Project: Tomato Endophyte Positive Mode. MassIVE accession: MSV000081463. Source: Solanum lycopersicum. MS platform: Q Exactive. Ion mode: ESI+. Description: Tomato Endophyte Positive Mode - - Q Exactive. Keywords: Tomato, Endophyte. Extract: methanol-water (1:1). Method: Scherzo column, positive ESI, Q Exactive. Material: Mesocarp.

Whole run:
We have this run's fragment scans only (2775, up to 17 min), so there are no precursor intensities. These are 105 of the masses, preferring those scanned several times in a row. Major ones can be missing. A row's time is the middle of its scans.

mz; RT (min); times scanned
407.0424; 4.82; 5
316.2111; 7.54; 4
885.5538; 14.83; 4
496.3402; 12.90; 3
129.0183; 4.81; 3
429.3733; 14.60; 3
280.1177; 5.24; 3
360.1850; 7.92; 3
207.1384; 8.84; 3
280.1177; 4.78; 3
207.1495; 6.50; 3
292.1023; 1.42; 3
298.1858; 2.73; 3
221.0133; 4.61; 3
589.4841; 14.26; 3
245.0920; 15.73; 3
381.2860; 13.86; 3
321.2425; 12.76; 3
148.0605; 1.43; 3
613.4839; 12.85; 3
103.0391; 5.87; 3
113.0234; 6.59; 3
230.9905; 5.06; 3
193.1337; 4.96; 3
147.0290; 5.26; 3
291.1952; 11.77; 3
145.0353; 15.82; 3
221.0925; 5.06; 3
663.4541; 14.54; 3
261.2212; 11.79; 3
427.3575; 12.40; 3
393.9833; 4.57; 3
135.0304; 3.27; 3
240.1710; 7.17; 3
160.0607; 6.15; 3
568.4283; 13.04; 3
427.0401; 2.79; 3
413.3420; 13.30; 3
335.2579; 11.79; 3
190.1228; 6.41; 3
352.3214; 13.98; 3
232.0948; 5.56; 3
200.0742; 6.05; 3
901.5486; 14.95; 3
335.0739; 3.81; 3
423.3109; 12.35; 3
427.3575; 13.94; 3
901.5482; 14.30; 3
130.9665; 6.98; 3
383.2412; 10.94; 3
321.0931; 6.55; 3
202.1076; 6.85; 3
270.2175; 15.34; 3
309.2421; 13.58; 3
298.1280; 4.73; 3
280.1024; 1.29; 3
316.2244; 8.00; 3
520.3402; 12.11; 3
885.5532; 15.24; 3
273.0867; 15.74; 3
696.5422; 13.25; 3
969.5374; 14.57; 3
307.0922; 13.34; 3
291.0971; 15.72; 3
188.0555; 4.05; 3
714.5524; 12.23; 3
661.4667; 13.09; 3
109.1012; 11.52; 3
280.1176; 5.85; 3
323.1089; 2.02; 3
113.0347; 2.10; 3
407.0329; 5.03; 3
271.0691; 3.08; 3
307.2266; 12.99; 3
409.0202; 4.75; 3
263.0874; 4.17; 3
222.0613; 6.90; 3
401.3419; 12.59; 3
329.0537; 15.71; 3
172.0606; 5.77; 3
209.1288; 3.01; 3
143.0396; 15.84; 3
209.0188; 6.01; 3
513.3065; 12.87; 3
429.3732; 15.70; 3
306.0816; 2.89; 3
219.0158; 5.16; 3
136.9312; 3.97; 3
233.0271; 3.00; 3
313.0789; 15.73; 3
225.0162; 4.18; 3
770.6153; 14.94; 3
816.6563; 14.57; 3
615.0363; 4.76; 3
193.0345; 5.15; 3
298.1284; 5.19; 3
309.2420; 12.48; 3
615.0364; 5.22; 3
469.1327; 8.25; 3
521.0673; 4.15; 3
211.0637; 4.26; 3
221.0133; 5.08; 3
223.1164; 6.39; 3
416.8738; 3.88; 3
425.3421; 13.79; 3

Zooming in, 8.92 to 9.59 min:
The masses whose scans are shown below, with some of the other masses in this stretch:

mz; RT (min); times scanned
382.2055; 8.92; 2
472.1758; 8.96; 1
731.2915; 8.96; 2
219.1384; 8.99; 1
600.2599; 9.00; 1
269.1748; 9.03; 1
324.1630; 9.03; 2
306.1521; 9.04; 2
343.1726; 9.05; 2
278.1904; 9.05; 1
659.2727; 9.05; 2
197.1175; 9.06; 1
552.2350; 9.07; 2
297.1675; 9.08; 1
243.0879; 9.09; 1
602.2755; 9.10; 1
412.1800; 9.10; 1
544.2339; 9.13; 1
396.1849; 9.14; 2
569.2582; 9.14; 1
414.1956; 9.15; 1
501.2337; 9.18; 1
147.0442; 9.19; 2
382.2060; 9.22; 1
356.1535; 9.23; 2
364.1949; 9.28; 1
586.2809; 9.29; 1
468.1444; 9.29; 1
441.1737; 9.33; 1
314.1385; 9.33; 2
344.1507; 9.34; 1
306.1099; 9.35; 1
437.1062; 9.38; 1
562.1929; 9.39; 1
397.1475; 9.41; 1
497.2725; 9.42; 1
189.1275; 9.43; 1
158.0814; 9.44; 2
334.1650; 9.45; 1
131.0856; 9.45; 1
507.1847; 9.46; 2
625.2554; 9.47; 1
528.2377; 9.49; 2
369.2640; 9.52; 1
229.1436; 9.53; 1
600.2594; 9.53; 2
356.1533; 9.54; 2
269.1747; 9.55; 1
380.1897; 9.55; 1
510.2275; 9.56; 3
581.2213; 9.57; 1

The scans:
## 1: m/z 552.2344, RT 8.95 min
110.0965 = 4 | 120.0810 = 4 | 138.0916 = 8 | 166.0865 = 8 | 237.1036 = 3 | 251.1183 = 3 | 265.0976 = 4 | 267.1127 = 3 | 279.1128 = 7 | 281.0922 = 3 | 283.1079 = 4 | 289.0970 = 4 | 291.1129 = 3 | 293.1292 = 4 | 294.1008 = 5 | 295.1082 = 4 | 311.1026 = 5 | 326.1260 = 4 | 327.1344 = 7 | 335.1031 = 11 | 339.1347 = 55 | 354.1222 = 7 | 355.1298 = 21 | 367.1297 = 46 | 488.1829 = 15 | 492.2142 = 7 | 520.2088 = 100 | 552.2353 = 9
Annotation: C29H34N3O8+; most likely C29H33N3O8 as [M+H]+. No structure assigned. Estimated probability 0.76. Class: Tetrapyrroles and derivatives.
Peak formulas, by exact mass:
- 552.2353 = C29H34N3O8+ precursor
- 520.2088 = C28H30N3O7+ (CH4O lost)
- 492.2142 = C27H30N3O6+ (C2H4O2 lost)
- 488.1829 = C27H26N3O6+
- 367.1297 = C20H19N2O5+ (C9H15NO3 lost)
- 355.1298 = C19H19N2O5+ (C10H15NO3 lost)
- 339.1347 = C19H19N2O4+
- 335.1031 = C19H15N2O4+
- 327.1344 = C18H19N2O4+
- 311.1026 = C17H15N2O4+
- 293.1292 = C18H17N2O2+
- 289.0970 = C18H13N2O2+
- 283.1079 = C16H15N2O3+
- 279.1128 = C17H15N2O2+
- 166.0865 = C9H12NO2+
- 138.0916 = C8H12NO+
- 120.0810 = C8H10N+
- 110.0965 = C7H12N+

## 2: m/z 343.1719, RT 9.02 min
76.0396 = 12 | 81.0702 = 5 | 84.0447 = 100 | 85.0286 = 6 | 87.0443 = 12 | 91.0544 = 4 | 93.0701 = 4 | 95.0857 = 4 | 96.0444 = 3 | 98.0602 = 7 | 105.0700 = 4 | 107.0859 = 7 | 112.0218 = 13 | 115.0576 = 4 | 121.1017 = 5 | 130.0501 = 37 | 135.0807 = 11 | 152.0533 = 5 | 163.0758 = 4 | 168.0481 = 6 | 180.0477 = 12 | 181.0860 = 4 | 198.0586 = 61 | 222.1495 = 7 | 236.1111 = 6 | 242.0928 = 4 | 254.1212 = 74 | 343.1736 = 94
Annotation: Low-mass fragments fit 135.0807 C9H11O+, 130.0501 C5H8NO3+, 107.0859 C8H11+, 98.0602 C5H8NO+, 87.0443 C4H7O2+, 85.0286 C4H5O2+, 84.0447 C4H6NO+, 76.0396 C2H6NO2+.

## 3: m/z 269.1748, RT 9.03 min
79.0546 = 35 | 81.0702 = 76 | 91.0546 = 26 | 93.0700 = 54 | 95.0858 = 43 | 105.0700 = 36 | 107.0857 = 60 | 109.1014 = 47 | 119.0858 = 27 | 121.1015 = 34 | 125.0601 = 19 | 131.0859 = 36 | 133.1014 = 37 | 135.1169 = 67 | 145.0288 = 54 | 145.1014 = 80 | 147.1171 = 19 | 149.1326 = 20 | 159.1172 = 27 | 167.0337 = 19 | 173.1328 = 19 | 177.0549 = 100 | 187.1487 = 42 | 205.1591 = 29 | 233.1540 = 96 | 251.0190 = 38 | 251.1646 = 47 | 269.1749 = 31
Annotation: Composition C15H25O4+; not identified further. Estimated probability 1.00.
Peak formulas, by exact mass:
- 269.1749 = C15H25O4+ precursor
- 251.1646 = C15H23O3+ (H2O lost)
- 233.1540 = C15H21O2+ (2 H2O lost)
- 205.1591 = C14H21O+ (CH2O2 + H2O lost)
- 187.1487 = C14H19+
- 173.1328 = C13H17+
- 159.1172 = C12H15+
- 149.1326 = C11H17+ (C4H8O4 lost)
- 147.1171 = C11H15+ (C4H10O4 lost)
- 145.1014 = C11H13+
- 135.1169 = C10H15+ (C5H10O4 lost)
- 133.1014 = C10H13+ (C5H12O4 lost)
- 131.0859 = C10H11+
- 125.0601 = C7H9O2+ (C8H16O2 lost)
- 121.1015 = C9H13+ (C6H12O4 lost)
- 119.0858 = C9H11+ (C6H14O4 lost)
- 109.1014 = C8H13+ (C7H12O4 lost)
- 107.0857 = C8H11+ (C7H14O4 lost)
- 105.0700 = C8H9+ (C7H16O4 lost)
- 95.0858 = C7H11+ (C8H14O4 lost)
- 93.0700 = C7H9+ (C8H16O4 lost)
- 91.0546 = C7H7+ (C8H18O4 lost)
- 81.0702 = C6H9+ (C9H16O4 lost)
- 79.0546 = C6H7+ (C9H18O4 lost)

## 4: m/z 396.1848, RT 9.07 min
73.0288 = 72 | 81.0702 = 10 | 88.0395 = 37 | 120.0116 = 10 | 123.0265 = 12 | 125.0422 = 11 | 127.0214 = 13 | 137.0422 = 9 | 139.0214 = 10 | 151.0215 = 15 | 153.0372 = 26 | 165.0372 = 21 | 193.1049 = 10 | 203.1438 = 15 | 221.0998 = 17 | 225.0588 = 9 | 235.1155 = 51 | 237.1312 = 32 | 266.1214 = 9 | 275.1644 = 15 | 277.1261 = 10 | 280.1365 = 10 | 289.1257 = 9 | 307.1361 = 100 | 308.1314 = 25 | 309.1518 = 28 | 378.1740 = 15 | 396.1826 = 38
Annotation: [M+H]+ of C20H29NO5S; a weak lead is latrunculin B, CC1=CC(=O)OC2CC(CCC(C)C=CCC1)OC(O)(C1CSC(=O)N1)C2 or something close to it. A better scan would help confirm this. Estimated probability 0.53.
Structure candidates for C20H29NO5S [M+H]+, most likely first:
- latrunculin B, CC1=CC(=O)OC2CC(CCC(C)C=CCC1)OC(O)(C1CSC(=O)N1)C2 (0.32)
- other (0.68)
Peak formulas, by exact mass:
- 396.1826 = C20H30NO5S+ precursor
- 378.1740 = C20H28NO4S+ (H2O lost)
- 309.1518 = C17H25O3S+ (C3H5NO2 lost)
- 308.1314 = C16H22NO3S+ (C4H8O2 lost)
- 307.1361 = C17H23O3S+ (C3H7NO2 lost)
- 289.1257 = C17H21O2S+ (C3H9NO3 lost)
- 280.1365 = C15H22NO2S+ (C5H8O3 lost)
- 277.1261 = C16H21O2S+ (C4H9NO3 lost)
- 275.1644 = C17H23O3+ (C3H7NO2S lost)
- 266.1214 = C14H20NO2S+ (C6H10O3 lost)
- 237.1312 = C14H21OS+ (C6H9NO4 lost)
- 235.1155 = C14H19OS+ (C6H11NO4 lost)
- 225.0588 = C11H13O3S+ (C9H17NO2 lost)
- 221.0998 = C13H17OS+ (C7H13NO4 lost)
- 203.1438 = C14H19O+ (C6H11NO4S lost)
- 193.1049 = C12H17S+
- 165.0372 = C9H9OS+
- 153.0372 = C8H9OS+
- 151.0215 = C8H7OS+
- 139.0214 = C7H7OS+
- 137.0422 = C8H9S+
- 127.0214 = C6H7OS+
- 125.0422 = C7H9S+
- 123.0265 = C7H7S+
- 120.0116 = C3H6NO2S+
- 88.0395 = C3H6NO2+
- 81.0702 = C6H9+
- 73.0288 = C3H5O2+

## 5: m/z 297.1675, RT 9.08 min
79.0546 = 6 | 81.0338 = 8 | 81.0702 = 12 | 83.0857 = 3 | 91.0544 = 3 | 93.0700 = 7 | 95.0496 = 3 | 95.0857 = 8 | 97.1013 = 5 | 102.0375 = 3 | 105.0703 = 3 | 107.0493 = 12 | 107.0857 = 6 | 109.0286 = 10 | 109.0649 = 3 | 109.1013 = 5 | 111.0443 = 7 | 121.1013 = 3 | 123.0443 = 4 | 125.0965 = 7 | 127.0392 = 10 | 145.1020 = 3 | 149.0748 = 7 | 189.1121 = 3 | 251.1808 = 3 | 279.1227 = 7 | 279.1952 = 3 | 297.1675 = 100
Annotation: Low-mass fragments fit 145.1020 C11H13+, 125.0965 C8H13O+, 121.1013 C9H13+, 109.1013 C8H13+, 107.0857 C8H11+, 105.0703 C8H9+, 97.1013 C7H13+, 95.0857 C7H11+, 95.0496 C6H7O+, 93.0700 C7H9+, 91.0544 C7H7+, 83.0857 C6H11+, 81.0702 C6H9+, 81.0338 C5H5O+, 79.0546 C6H7+. Ranked ion formulas (unconfirmed): C14H26NaO5+ 0.17.

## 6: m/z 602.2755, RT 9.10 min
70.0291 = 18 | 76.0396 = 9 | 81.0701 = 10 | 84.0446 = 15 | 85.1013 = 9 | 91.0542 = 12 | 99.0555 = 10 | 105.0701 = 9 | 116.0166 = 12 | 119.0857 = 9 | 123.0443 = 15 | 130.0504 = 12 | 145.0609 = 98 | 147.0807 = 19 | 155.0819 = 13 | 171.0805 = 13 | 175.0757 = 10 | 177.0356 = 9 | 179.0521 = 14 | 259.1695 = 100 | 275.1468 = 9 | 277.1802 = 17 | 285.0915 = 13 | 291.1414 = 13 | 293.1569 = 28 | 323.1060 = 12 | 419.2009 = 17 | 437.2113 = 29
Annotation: Low-mass fragments fit 155.0819 C7H11N2O2+, 145.0609 C5H9N2O3+, 130.0504 C5H8NO3+, 123.0443 C7H7O2+, 119.0857 C9H11+, 105.0701 C8H9+, 99.0555 C4H7N2O+, 91.0542 C7H7+, 85.1013 C6H13+, 84.0446 C4H6NO+, 81.0701 C6H9+, 76.0396 C2H6NO2+, 70.0291 C3H4NO+.

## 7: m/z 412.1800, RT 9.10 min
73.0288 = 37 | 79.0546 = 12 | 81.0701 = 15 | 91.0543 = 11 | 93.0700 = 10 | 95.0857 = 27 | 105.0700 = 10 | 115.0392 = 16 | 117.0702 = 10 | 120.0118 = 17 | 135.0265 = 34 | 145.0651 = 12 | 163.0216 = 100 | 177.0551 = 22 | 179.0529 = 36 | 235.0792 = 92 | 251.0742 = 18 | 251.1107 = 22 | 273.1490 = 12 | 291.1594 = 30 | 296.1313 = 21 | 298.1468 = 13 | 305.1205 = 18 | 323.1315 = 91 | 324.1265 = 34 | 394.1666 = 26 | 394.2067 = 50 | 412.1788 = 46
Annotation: Tentative composition C20H30NO6S+. Estimated probability 0.69.
Peak formulas, by exact mass:
- 412.1788 = C20H30NO6S+ precursor
- 324.1265 = C16H22NO4S+ (C4H8O2 lost)
- 323.1315 = C17H23O4S+ (C3H7NO2 lost)
- 305.1205 = C17H21O3S+ (C3H9NO3 lost)
- 298.1468 = C15H24NO3S+ (C5H6O3 lost)
- 296.1313 = C15H22NO3S+ (C5H8O3 lost)
- 291.1594 = C17H23O4+ (C3H7NO2S lost)
- 273.1490 = C17H21O3+ (C3H9NO3S lost)
- 251.1107 = C14H19O2S+ (C6H11NO4 lost)
- 251.0742 = C13H15O3S+ (C7H15NO3 lost)
- 235.0792 = C13H15O2S+ (C7H15NO4 lost)
- 179.0529 = C10H11OS+
- 177.0551 = C10H9O3+
- 163.0216 = C9H7OS+
- 145.0651 = C10H9O+
- 135.0265 = C8H7S+
- 120.0118 = C3H6NO2S+
- 117.0702 = C9H9+
- 115.0392 = C5H7O3+
- 105.0700 = C8H9+
- 95.0857 = C7H11+
- 93.0700 = C7H9+
- 91.0543 = C7H7+
- 81.0701 = C6H9+
- 79.0546 = C6H7+
- 73.0288 = C3H5O2+

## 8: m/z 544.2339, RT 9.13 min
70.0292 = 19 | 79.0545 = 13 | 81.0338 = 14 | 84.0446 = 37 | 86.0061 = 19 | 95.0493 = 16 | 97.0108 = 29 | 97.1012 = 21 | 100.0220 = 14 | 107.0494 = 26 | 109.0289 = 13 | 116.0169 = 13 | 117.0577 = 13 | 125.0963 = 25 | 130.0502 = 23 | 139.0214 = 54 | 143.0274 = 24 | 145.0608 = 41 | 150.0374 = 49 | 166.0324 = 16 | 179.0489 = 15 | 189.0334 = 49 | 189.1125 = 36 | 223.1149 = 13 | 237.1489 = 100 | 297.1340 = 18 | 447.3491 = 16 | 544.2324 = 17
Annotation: Low-mass fragments fit 145.0608 C5H9N2O3+, 130.0502 C5H8NO3+, 125.0963 C8H13O+, 109.0289 C6H5O2+, 107.0494 C7H7O+, 97.1012 C7H13+, 95.0493 C6H7O+, 84.0446 C4H6NO+, 81.0338 C5H5O+, 79.0545 C6H7+, 70.0292 C3H4NO+.

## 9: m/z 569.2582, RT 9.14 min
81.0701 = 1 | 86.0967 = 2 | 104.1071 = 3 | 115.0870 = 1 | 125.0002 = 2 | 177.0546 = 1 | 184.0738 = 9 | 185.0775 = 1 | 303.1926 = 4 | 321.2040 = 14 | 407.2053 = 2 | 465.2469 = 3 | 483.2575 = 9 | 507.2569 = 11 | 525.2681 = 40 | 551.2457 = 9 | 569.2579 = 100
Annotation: Mass differences fit CO2 to 525.2681, C3H2O3 to 483.2575. Low-mass fragments fit 104.1071 C5H14NO+, 86.0967 C5H12N+. Ranked ion formulas (unconfirmed): C23H41N2O14+ 0.13.

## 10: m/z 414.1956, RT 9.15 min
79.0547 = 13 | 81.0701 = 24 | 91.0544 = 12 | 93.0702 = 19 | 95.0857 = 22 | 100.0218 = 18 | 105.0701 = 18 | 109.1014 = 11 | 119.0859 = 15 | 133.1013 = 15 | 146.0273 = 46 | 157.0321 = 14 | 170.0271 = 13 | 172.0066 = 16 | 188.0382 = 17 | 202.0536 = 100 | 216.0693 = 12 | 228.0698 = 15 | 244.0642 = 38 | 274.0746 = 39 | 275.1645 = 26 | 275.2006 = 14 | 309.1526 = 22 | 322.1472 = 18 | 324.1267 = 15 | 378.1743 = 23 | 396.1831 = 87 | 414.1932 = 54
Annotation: C20H32NO6S+; most likely C20H31NO6S as [M+H]+. No structure assigned. Estimated probability 0.75.
Peak formulas, by exact mass:
- 414.1932 = C20H32NO6S+ precursor
- 396.1831 = C20H30NO5S+ (H2O lost)
- 378.1743 = C20H28NO4S+ (2 H2O lost)
- 324.1267 = C16H22NO4S+ (C4H10O2 lost)
- 322.1472 = C17H24NO3S+ (C3H8O3 lost)
- 309.1526 = C17H25O3S+ (C3H7NO3 lost)
- 275.2006 = C18H27O2+ (C2H5NO4S lost)
- 275.1645 = C17H23O3+ (C3H9NO3S lost)
- 274.0746 = C11H16NO5S+ (C9H16O lost)
- 244.0642 = C10H14NO4S+ (C10H18O2 lost)
- 228.0698 = C10H14NO3S+ (C10H18O3 lost)
- 216.0693 = C9H14NO3S+ (C11H18O3 lost)
- 202.0536 = C8H12NO3S+
- 188.0382 = C7H10NO3S+
- 172.0066 = C6H6NO3S+
- 170.0271 = C7H8NO2S+
- 157.0321 = C7H9O2S+
- 146.0273 = C5H8NO2S+
- 133.1013 = C10H13+
- 119.0859 = C9H11+
- 109.1014 = C8H13+
- 105.0701 = C8H9+
- 100.0218 = C4H6NS+
- 95.0857 = C7H11+
- 93.0702 = C7H9+
- 91.0544 = C7H7+
- 81.0701 = C6H9+
- 79.0547 = C6H7+

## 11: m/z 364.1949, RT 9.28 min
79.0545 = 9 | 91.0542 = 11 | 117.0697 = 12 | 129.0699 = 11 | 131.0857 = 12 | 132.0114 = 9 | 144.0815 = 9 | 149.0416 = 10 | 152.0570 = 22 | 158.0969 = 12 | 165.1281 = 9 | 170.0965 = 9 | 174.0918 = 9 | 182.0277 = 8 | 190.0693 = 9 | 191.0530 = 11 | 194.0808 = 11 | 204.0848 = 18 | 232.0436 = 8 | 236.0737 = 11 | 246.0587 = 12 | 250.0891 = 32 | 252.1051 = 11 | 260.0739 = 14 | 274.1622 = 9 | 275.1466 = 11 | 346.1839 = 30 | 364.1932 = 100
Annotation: Tentative composition C20H30NO3S+. Estimated probability 0.53.
Peak formulas, by exact mass:
- 364.1932 = C20H30NO3S+ precursor
- 346.1839 = C20H28NO2S+ (H2O lost)
- 275.1466 = C17H23OS+ (C3H7NO2 lost)
- 274.1622 = C17H24NS+ (C3H6O3 lost)
- 252.1051 = C13H18NO2S+ (C7H12O lost)
- 250.0891 = C13H16NO2S+ (C7H14O lost)
- 236.0737 = C12H14NO2S+ (C8H16O lost)
- 204.0848 = C12H14NS+ (C8H16O3 lost)
- 194.0808 = C10H12NO3+ (C10H18S lost)
- 191.0530 = C11H11OS+ (C9H19NO2 lost)
- 190.0693 = C11H12NS+ (C9H18O3 lost)
- 182.0277 = C8H8NO2S+ (C12H22O lost)
- 174.0918 = C11H12NO+ (C9H18O2S lost)
- 170.0965 = C12H12N+ (C8H18O3S lost)
- 165.1281 = C11H17O+ (C9H13NO2S lost)
- 158.0969 = C11H12N+
- 149.0416 = C9H9S+
- 144.0815 = C10H10N+
- 132.0114 = C4H6NO2S+
- 131.0857 = C10H11+
- 129.0699 = C10H9+
- 117.0697 = C9H9+
- 91.0542 = C7H7+
- 79.0545 = C6H7+

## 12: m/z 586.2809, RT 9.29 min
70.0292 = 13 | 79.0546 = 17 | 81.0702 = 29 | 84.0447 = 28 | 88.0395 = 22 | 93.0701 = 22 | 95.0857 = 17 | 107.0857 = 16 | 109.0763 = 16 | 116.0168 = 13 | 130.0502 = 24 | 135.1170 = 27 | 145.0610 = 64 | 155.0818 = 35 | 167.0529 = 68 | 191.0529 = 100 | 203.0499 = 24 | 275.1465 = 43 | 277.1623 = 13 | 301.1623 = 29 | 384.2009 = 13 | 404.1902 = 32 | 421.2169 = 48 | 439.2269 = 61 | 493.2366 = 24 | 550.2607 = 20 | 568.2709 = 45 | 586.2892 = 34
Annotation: Mass differences fit H2O to 568.2709, 2 H2O to 550.2607. Low-mass fragments fit 155.0818 C7H11N2O2+, 145.0610 C5H9N2O3+, 135.1170 C10H15+, 130.0502 C5H8NO3+, 109.0763 C6H9N2+, 107.0857 C8H11+, 95.0857 C7H11+, 93.0701 C7H9+, 88.0395 C3H6NO2+, 84.0447 C4H6NO+, 81.0702 C6H9+, 79.0546 C6H7+, 70.0292 C3H4NO+. Ranked ion formulas (unconfirmed): C27H44N3O9S+ 0.17.

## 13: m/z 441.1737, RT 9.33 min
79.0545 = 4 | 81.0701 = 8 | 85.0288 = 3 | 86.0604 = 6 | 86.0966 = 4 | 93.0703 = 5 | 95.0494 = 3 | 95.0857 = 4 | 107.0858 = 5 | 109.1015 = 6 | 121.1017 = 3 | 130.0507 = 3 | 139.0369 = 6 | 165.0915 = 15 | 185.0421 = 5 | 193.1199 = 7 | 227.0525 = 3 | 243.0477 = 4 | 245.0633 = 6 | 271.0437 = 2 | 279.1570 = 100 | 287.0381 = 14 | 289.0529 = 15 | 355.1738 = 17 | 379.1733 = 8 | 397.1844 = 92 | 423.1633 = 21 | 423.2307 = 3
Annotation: Mass differences fit H2O to 423.1633, CO2 to 397.1844, C3H2O3 to 355.1738. Ranked ion formulas (unconfirmed): C19H30NaO10+ 0.59. Top candidate: [M+Na]+ of C19H30O10. If C19H30NaO10+: fragments: 423.1633 C19H28NaO9+, 397.1844 C18H30NaO8+, 379.1733 C18H28NaO7+, 355.1738 C16H28NaO7+, 289.0529 C9H14NaO9+, 287.0381 C9H12NaO9+, 279.1570 C14H24NaO4+, 245.0633 C8H14NaO7+, 193.1199 C10H18NaO2+, 185.0421 C6H10NaO5+, 165.0915 C10H13O2+, 139.0369 C5H8NaO3+, 109.1015 C8H13+, 107.0858 C8H11+, 95.0857 C7H11+, 93.0703 C7H9+, 81.0701 C6H9+.

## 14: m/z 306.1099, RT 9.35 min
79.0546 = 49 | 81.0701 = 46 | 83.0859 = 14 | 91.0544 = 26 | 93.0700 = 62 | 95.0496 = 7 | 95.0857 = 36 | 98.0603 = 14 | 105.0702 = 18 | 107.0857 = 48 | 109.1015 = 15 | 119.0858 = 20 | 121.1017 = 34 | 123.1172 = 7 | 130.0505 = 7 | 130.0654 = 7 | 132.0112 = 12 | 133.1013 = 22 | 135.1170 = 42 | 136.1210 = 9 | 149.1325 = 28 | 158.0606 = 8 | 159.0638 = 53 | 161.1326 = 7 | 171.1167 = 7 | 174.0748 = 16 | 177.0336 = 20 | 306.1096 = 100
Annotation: Low-mass fragments fit 171.1167 C13H15+, 149.1325 C11H17+, 135.1170 C10H15+, 133.1013 C10H13+, 130.0654 C9H8N+, 130.0505 C5H8NO3+, 123.1172 C9H15+, 121.1017 C9H13+, 119.0858 C9H11+, 109.1015 C8H13+, 107.0857 C8H11+, 105.0702 C8H9+, 98.0603 C5H8NO+, 95.0857 C7H11+, 95.0496 C6H7O+, 93.0700 C7H9+, 91.0544 C7H7+, 83.0859 C6H11+, 81.0701 C6H9+, 79.0546 C6H7+.

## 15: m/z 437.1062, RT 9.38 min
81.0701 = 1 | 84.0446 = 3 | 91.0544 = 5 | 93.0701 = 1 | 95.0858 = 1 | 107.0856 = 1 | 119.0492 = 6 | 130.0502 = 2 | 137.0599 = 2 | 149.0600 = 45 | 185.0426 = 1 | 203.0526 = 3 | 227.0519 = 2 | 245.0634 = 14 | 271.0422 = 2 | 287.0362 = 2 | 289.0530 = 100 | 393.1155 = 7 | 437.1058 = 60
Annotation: C18H22NaO11+; most likely C18H22O11 as [M+Na]+. No structure assigned. A better scan would help confirm this. Estimated probability 0.72.
Peak formulas, by exact mass:
- 437.1058 = C18H22NaO11+ precursor
- 393.1155 = C17H22NaO9+ (CO2 lost)
- 289.0530 = C9H14NaO9+ (C9H8O2 lost)
- 245.0634 = C8H14NaO7+ (C10H8O4 lost)
- 149.0600 = C9H9O2+
- 119.0492 = C8H7O+
- 91.0544 = C7H7+

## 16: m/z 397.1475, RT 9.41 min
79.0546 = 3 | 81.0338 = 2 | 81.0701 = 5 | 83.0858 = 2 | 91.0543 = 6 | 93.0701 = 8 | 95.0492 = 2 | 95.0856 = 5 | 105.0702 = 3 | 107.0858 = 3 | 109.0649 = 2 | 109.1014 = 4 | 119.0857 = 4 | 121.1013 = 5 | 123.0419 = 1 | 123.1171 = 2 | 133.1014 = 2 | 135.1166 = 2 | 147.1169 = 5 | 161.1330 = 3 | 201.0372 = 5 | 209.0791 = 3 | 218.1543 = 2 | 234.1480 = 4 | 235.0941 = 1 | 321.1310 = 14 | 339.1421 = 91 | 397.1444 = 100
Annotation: Low-mass fragments fit 147.1169 C11H15+, 121.1013 C9H13+, 95.0856 C7H11+, 93.0701 C7H9+, 91.0543 C7H7+, 81.0701 C6H9+. Ranked ion formulas (unconfirmed): C23H25O4S+ 0.40; C17H26NaO9+ 0.12.

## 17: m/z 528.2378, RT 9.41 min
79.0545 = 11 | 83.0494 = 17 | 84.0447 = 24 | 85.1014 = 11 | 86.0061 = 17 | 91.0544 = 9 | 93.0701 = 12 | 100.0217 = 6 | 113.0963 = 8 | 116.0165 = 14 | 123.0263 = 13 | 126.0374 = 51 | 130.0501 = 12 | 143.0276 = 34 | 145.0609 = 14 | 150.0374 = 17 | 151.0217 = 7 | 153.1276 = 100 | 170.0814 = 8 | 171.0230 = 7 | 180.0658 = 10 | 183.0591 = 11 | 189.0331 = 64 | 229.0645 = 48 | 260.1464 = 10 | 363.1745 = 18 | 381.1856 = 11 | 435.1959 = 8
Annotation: Low-mass fragments fit 153.1276 C10H17O+, 145.0609 C5H9N2O3+, 130.0501 C5H8NO3+, 113.0963 C7H13O+, 93.0701 C7H9+, 91.0544 C7H7+, 85.1014 C6H13+, 84.0447 C4H6NO+, 83.0494 C5H7O+, 79.0545 C6H7+. Ranked ion formulas (unconfirmed): C24H38N3O8S+ 0.12.

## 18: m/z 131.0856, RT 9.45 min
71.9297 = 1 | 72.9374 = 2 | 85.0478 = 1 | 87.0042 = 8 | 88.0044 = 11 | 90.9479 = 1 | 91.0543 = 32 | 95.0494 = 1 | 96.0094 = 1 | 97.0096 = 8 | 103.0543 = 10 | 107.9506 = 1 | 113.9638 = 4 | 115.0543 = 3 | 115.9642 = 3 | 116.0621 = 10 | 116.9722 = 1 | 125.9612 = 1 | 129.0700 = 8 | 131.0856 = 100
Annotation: Tentative composition C10H11+. Estimated probability 0.70.
Peak formulas, by exact mass:
- 131.0856 = C10H11+ precursor
- 116.0621 = C9H8+•
- 115.0543 = C9H7+ (CH4 lost)
- 103.0543 = C8H7+ (C2H4 lost)
- 91.0543 = C7H7+ (C3H4 lost)

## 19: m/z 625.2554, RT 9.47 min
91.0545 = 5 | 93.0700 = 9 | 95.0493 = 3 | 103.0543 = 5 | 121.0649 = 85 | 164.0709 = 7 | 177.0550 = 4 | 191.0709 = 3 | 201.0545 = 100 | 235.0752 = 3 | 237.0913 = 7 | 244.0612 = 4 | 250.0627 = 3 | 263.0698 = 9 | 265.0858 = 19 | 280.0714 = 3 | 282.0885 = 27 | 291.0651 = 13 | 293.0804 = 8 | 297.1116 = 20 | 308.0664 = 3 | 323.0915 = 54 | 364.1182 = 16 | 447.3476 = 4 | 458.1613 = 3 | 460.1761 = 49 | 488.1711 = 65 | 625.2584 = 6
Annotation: [M+H]+ of C36H36N2O8; a weak lead is Cannabisin D, COc1cc(C2c3cc(O)c(OC)cc3C=C(C(=O)NCCc3ccc(O)cc3)C2C(=O)NCCc2ccc(O)cc2)ccc1O or something close to it. Estimated probability 0.52.
Structure candidates for C36H36N2O8 [M+H]+, most likely first:
- Cannabisin D, COc1cc(C2c3cc(O)c(OC)cc3C=C(C(=O)NCCc3ccc(O)cc3)C2C(=O)NCCc2ccc(O)cc2)ccc1O (0.32)
- COc1cc(C2c3cc(O)c(OC)cc3C(=CC(=O)NCCc3ccc(O)cc3)C2C(=O)NCCc2ccc(O)cc2)ccc1O (0.08)
- Grossamide or its isomer, COc1cc(C2Oc3c(OC)cc(C=CC(=O)NCCc4ccc(O)cc4)cc3C2C(=O)NCCc2ccc(O)cc2)ccc1O (0.06)
- Heliotropamide, COc1cc(C=C2C(=O)N(CCc3ccc(O)cc3)C(c3ccc(O)c(OC)c3)C2C(=O)NCCc2ccc(O)cc2)ccc1O (0.03)
- COc1cc(C=C(C(=O)NCCc2ccc(O)cc2)C(=Cc2ccc(O)c(OC)c2)C(=O)NCCc2ccc(O)cc2)ccc1O (0.03)
- other (0.48)
Peak formulas, by exact mass:
- 625.2584 = C36H37N2O8+ precursor
- 488.1711 = C28H26NO7+ (C8H11NO lost)
- 460.1761 = C27H26NO6+ (C9H11NO2 lost)
- 364.1182 = C21H18NO5+
- 323.0915 = C19H15O5+
- 297.1116 = C18H17O4+
- 293.0804 = C18H13O4+
- 291.0651 = C18H11O4+
- 282.0885 = C17H14O4+•
- 265.0858 = C17H13O3+
- 263.0698 = C17H11O3+
- 237.0913 = C16H13O2+
- 201.0545 = C12H9O3+
- 177.0550 = C10H9O3+
- 164.0709 = C9H10NO2+
- 121.0649 = C8H9O+
- 103.0543 = C8H7+
- 93.0700 = C7H9+
- 91.0545 = C7H7+

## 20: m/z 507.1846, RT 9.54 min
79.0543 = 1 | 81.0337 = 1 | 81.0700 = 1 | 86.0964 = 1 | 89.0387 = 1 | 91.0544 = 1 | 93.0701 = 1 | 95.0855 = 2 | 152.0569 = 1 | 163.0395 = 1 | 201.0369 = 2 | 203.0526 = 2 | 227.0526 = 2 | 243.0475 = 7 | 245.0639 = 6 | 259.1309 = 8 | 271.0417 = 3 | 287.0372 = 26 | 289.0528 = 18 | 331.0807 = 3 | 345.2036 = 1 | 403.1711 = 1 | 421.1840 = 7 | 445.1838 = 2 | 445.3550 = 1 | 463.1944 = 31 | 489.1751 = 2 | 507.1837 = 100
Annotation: C23H32NaO11+; most likely C23H32O11 as [M+Na]+. No structure assigned. Estimated probability 0.77.
Peak formulas, by exact mass:
- 507.1837 = C23H32NaO11+ precursor
- 489.1751 = C23H30NaO10+ (H2O lost)
- 463.1944 = C22H32NaO9+ (CO2 lost)
- 445.1838 = C22H30NaO8+ (CH2O3 lost)
- 421.1840 = C20H30NaO8+ (C3H2O3 lost)
- 331.0807 = C15H16NaO7+ (C8H16O4 lost)
- 289.0528 = C9H14NaO9+
- 287.0372 = C9H12NaO9+
- 271.0417 = C9H12NaO8+
- 259.1309 = C14H20NaO3+
- 245.0639 = C8H14NaO7+
- 243.0475 = C8H12NaO7+
- 227.0526 = C8H12NaO6+
- 203.0526 = C6H12NaO6+
- 201.0369 = C6H10NaO6+
- 95.0855 = C7H11+
- 93.0701 = C7H9+
- 81.0700 = C6H9+

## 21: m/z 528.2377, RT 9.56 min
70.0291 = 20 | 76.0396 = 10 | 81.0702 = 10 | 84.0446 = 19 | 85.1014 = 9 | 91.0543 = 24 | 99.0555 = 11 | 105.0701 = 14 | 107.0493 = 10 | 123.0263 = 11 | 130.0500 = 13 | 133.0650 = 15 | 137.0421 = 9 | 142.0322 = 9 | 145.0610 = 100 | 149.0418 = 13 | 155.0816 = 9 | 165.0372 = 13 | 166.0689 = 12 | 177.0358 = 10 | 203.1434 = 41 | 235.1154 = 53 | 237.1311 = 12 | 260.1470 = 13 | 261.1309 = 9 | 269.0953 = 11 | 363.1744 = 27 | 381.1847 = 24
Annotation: Low-mass fragments fit 145.0610 C5H9N2O3+, 130.0500 C5H8NO3+, 107.0493 C7H7O+, 105.0701 C8H9+, 99.0555 C4H7N2O+, 91.0543 C7H7+, 85.1014 C6H13+, 84.0446 C4H6NO+, 81.0702 C6H9+, 76.0396 C2H6NO2+, 70.0291 C3H4NO+. Ranked ion formulas (unconfirmed): C24H38N3O8S+ 0.12.

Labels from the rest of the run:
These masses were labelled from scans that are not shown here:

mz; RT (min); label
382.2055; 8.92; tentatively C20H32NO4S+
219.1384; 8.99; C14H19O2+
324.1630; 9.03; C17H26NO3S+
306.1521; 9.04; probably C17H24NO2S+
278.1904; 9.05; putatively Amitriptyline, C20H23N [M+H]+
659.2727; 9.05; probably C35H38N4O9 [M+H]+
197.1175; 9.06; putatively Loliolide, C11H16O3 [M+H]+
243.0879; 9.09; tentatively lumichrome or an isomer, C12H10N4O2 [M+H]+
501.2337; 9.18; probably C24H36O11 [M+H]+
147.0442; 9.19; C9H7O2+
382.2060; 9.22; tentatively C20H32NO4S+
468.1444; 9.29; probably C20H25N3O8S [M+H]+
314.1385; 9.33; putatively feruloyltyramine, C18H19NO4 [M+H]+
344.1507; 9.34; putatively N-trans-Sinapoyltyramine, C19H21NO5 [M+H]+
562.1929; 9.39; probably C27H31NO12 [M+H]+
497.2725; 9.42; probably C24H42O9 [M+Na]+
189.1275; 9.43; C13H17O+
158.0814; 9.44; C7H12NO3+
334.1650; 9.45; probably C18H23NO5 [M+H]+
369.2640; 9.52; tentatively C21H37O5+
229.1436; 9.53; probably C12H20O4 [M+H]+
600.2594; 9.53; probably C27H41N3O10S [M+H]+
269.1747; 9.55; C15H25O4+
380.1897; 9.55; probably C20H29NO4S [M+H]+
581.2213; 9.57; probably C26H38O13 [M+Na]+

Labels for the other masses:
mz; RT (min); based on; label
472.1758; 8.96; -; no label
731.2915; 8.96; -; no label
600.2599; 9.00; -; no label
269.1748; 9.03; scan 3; C15H25O4+
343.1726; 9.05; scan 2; no label
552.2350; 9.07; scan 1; probably C29H33N3O8 [M+H]+
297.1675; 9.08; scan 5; no label
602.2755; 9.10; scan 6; no label
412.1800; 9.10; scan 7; tentatively C20H30NO6S+
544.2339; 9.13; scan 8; no label
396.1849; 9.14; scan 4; tentatively latrunculin B or an isomer, C20H29NO5S [M+H]+
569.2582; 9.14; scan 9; no label
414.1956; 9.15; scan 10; probably C20H31NO6S [M+H]+
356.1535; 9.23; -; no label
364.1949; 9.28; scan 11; tentatively C20H30NO3S+
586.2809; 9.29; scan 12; no label
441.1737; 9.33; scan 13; no label
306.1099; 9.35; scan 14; no label
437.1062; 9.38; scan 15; probably C18H22O11 [M+Na]+
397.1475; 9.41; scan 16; no label
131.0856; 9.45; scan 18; tentatively C10H11+
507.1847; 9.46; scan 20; probably C23H32O11 [M+Na]+
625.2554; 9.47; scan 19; tentatively Cannabisin D or an isomer, C36H36N2O8 [M+H]+
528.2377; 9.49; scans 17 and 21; no label
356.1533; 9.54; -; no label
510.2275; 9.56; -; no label